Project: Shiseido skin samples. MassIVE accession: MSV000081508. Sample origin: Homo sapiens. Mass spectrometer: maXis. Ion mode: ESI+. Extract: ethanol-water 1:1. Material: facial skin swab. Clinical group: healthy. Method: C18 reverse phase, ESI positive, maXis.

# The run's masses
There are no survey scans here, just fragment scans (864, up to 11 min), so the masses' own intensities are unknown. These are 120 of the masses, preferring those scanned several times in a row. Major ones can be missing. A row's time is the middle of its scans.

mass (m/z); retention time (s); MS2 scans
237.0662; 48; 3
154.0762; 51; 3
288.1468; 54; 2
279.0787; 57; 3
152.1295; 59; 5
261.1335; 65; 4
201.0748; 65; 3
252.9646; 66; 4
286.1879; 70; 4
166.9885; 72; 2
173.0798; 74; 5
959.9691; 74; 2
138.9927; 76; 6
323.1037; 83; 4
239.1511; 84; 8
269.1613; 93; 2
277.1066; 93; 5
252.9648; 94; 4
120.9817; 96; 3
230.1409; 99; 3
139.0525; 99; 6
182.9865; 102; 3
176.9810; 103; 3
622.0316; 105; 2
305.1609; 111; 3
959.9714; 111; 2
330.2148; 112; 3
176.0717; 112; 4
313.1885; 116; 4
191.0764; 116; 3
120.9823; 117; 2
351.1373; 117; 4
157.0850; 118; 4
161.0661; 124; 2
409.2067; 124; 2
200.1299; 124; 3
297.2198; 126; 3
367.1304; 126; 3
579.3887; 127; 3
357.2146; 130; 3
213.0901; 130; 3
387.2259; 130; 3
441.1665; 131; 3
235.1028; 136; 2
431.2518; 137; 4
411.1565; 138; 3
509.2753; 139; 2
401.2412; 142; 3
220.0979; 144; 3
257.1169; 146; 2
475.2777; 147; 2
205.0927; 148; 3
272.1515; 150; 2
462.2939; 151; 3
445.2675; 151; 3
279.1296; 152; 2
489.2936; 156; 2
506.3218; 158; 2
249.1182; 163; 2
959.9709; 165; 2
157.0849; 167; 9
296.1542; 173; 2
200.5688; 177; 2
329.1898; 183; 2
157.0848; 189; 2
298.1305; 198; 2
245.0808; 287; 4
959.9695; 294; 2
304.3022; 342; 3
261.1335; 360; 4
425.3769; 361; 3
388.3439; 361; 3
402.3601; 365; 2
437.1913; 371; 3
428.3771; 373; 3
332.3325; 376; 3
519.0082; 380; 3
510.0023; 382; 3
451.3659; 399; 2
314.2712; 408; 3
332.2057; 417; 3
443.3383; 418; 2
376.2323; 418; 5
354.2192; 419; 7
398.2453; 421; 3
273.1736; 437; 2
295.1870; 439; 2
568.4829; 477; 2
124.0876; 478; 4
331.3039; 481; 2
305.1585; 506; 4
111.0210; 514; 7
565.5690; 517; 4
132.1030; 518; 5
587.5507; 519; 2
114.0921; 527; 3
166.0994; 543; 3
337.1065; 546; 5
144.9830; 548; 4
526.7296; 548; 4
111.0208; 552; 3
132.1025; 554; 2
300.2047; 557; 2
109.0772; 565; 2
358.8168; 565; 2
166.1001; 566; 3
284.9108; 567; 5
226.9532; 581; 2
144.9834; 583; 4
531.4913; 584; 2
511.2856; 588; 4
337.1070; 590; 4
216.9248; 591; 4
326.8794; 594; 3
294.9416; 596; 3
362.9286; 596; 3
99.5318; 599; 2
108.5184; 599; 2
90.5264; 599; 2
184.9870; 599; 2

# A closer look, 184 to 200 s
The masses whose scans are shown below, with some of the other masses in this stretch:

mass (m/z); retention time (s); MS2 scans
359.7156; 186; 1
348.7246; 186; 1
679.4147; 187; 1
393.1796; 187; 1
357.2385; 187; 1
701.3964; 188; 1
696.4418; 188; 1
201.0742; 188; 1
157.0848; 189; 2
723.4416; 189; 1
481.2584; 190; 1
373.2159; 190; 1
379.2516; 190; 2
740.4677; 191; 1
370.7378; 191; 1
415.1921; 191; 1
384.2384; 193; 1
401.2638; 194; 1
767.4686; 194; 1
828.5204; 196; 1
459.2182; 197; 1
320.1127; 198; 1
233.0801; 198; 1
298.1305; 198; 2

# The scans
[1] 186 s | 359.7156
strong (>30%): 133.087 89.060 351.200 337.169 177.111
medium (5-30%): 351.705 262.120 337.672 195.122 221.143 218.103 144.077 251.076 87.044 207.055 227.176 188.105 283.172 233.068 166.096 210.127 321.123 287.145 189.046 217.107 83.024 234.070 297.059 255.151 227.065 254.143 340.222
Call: Fragments with one fitting formula: 89.060 C4H9O2+, 87.044 C4H7O2+, 83.024 C3H3N2O+. Commonly read as 89.060 (polyethylene glycol unit), though other structures fit.

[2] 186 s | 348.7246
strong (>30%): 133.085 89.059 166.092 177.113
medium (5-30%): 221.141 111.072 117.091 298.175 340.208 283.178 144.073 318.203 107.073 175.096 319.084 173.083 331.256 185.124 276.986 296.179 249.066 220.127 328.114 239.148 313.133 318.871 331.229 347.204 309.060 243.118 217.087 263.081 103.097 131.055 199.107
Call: Fragments with one fitting formula: 103.097 C3H11N4+, 89.059 C4H9O2+. Commonly read as 89.059 (polyethylene glycol unit), though other structures fit.

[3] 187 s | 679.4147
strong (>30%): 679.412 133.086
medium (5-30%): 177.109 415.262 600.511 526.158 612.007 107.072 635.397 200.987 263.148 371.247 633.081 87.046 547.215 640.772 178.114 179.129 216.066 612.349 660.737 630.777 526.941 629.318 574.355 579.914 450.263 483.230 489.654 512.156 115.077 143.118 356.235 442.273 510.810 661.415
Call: Tentatively HO-PEG15-OH, OCCOCCOCCOCCOCCOCCOCCOCCOCCOCCOCCOCCOCCOCCOCCO or a related isomer (C30H62O16, [M+H]+).

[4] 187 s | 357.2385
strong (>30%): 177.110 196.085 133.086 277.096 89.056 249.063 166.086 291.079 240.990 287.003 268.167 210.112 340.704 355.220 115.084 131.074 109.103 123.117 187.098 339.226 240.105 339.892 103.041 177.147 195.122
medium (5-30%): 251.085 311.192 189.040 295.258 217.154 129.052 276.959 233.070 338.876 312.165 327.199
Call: Losses from the precursor: H2O to 339.226. Fragments with one fitting formula: 109.103 C8H13+. Tentative formulas, best first: C18H33N2O5+, score 0.32.

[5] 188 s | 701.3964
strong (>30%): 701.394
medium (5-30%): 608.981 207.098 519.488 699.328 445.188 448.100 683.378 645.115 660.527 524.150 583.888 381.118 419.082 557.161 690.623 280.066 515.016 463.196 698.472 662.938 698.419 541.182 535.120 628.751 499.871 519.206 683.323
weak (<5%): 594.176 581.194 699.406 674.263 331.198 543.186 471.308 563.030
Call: Comes out with scan 3, and together they fit one molecule, C30H62O16, as [M+H]+ there and [M+Na]+ here. That would make the ion C30H62NaO16+.

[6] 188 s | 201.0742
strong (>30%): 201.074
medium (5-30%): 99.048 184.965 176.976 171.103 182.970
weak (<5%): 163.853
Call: Reads as inorganic or metal-containing ion. A better scan would help confirm this. Confidence 0.75.

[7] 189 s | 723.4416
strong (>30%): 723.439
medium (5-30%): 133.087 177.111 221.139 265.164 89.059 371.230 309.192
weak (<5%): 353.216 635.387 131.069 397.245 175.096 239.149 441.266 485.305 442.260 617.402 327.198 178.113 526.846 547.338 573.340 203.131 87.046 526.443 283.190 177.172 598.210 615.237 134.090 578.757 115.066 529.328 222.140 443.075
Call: [M+H]+ of C32H66O17; best candidate, uncertain: HO-PEG16-OH, OCCOCCOCCOCCOCCOCCOCCOCCOCCOCCOCCOCCOCCOCCOCCOCCO. Confidence 0.66. Likely class: Organooxygen compounds.
Structure candidates for C32H66O17 [M+H]+, most likely first:
  HO-PEG16-OH, OCCOCCOCCOCCOCCOCCOCCOCCOCCOCCOCCOCCOCCOCCOCCOCCO (66%)
  not listed (34%)
Peaks:
  87.046 = C4H7O2+
  89.059 = C4H9O2+
  131.069 = C6H11O3+
  133.087 = C6H13O3+
  175.096 = C8H15O4+
  177.111 = C8H17O4+
  221.139 = C10H21O5+
  239.149 = C10H23O6+
  265.164 = C12H25O6+
  283.190 = C16H27O4+
  309.192 = C14H29O7+
  353.216 = C16H33O8+
  371.230 = C16H35O9+
  397.245 = C18H37O9+
  441.266 = C20H41O10+
  529.328 = C24H49O12+
  547.338 = C24H51O13+
  635.387 = C28H59O15+
  723.439 = C32H67O17+ precursor

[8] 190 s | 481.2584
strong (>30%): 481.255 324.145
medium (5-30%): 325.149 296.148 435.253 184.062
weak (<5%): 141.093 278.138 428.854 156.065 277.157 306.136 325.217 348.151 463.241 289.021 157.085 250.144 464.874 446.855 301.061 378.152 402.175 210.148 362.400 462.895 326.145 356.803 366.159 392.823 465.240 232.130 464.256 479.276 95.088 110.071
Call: Losses from the precursor: CH2O2 to 435.253. Fragments with one fitting formula: 141.093 C8H13O2+.

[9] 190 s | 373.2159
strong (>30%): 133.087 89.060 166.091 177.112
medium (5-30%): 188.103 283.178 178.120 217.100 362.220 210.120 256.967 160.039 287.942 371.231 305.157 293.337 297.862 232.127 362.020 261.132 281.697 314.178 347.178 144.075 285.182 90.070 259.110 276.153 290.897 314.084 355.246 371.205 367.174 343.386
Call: Fragments with one fitting formula: 89.060 C4H9O2+. Commonly read as 89.060 (polyethylene glycol unit), though other structures fit. Tentative formulas, best first: C18H33N2O4S+, score 0.11.

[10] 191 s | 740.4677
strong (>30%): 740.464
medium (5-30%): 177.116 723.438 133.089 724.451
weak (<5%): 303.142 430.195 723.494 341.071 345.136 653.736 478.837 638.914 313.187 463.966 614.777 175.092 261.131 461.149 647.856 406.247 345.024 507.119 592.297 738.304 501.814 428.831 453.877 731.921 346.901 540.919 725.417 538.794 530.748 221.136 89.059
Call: Appears at about the same time as scan 7, and the two masses fit one molecule, C32H66O17, as [M+H]+ there and [M+NH4]+ here. The ion is then C32H70NO17+.

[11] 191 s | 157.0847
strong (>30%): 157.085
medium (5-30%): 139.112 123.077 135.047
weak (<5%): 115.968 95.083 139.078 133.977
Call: Tentative composition C6H14NaO3+. Another ion of the same compound would help confirm this.

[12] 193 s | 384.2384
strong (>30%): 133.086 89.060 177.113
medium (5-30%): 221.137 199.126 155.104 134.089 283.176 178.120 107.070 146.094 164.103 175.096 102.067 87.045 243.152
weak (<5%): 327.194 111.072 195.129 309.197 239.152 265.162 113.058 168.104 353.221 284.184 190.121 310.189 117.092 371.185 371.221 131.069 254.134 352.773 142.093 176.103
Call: Fragments with one fitting formula: 107.070 C4H11O3+, 89.060 C4H9O2+, 87.045 C4H7O2+. Commonly read as 89.060 (polyethylene glycol unit), though other structures fit.

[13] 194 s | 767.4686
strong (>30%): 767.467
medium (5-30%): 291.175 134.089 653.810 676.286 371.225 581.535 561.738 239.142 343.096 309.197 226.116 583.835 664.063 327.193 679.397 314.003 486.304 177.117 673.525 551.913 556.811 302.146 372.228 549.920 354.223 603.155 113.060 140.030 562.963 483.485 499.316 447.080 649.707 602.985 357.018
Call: Tentative composition C34H71O18+. A better scan would help confirm this.

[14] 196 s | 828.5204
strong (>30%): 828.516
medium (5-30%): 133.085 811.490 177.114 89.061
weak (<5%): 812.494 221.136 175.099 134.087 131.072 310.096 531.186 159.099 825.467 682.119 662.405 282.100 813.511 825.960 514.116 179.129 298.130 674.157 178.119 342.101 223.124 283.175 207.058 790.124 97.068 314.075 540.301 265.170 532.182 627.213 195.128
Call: Tentative composition C36H78NO19+. Confidence 0.84. Likely class: Organooxygen compounds.
Peaks:
  89.061 = C4H9O2+
  131.072 = C6H11O3+
  133.085 = C6H13O3+
  177.114 = C8H17O4+
  179.129 = C8H19O4+
  221.136 = C10H21O5+
  282.100 = C13H16NO6+
  283.175 = C12H27O7+
  298.130 = C14H20NO6+
  314.075 = C9H16NO11+
  811.490 = C36H75O19+
  812.494 = C35H74NO19+
  828.516 = C36H78NO19+ precursor

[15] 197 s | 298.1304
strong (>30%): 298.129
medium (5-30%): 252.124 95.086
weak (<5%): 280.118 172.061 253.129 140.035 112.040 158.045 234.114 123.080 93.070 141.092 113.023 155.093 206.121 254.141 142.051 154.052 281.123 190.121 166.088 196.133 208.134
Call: Tentative composition C14H20NO6+. Confidence 0.51.
Peaks:
  93.070 = C7H9+
  95.086 = C7H11+
  112.040 = C5H6NO2+
  113.023 = C5H5O3+
  123.080 = C8H11O+
  140.035 = C6H6NO3+
  141.092 = C8H13O2+
  142.051 = C6H8NO3+
  158.045 = C6H8NO4+
  172.061 = C7H10NO4+
  234.114 = C13H16NO3+
  252.124 = C13H18NO4+
  254.141 = C13H20NO4+
  280.118 = C14H18NO5+
  298.129 = C14H20NO6+ precursor

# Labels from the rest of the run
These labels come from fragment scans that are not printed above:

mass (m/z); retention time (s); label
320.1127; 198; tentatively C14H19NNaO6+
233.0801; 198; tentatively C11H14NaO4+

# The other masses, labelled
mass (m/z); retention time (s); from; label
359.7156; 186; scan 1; not assigned
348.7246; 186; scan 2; not assigned
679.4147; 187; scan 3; tentatively HO-PEG15-OH or an isomer, C30H62O16 [M+H]+, usually a lab contaminant
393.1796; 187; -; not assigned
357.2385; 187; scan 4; not assigned
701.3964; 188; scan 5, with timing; probably [M+Na]+ of the molecule that gives 679.4147 (tentatively HO-PEG15-OH or an isomer), usually a lab contaminant
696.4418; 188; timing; probably [M+NH4]+ of the molecule that gives 679.4147 (tentatively HO-PEG15-OH or an isomer), usually a lab contaminant
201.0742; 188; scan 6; probably an inorganic or metal-containing ion
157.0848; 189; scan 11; tentatively C6H14NaO3+
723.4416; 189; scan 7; tentatively HO-PEG16-OH, C32H66O17 [M+H]+, usually a lab contaminant
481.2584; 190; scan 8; not assigned
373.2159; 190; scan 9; not assigned
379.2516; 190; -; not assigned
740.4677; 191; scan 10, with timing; probably [M+NH4]+ of the molecule that gives 723.4416 (tentatively HO-PEG16-OH), usually a lab contaminant
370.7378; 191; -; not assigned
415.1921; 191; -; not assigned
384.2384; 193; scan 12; not assigned
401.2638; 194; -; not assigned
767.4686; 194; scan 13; tentatively C34H71O18+
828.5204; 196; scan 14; tentatively C36H78NO19+
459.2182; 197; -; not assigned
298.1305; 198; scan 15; tentatively C14H20NO6+

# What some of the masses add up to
- At 187 s, 3 masses probably come from one molecule, tentatively HO-PEG15-OH or an isomer (C30H62O16), usually a lab contaminant: 679.4147 [M+H]+, 701.3964 [M+Na]+ and 696.4418 [M+NH4]+.
- At 189 s, 2 masses probably come from one molecule, tentatively HO-PEG16-OH (C32H66O17), usually a lab contaminant: 723.4416 [M+H]+ and 740.4677 [M+NH4]+.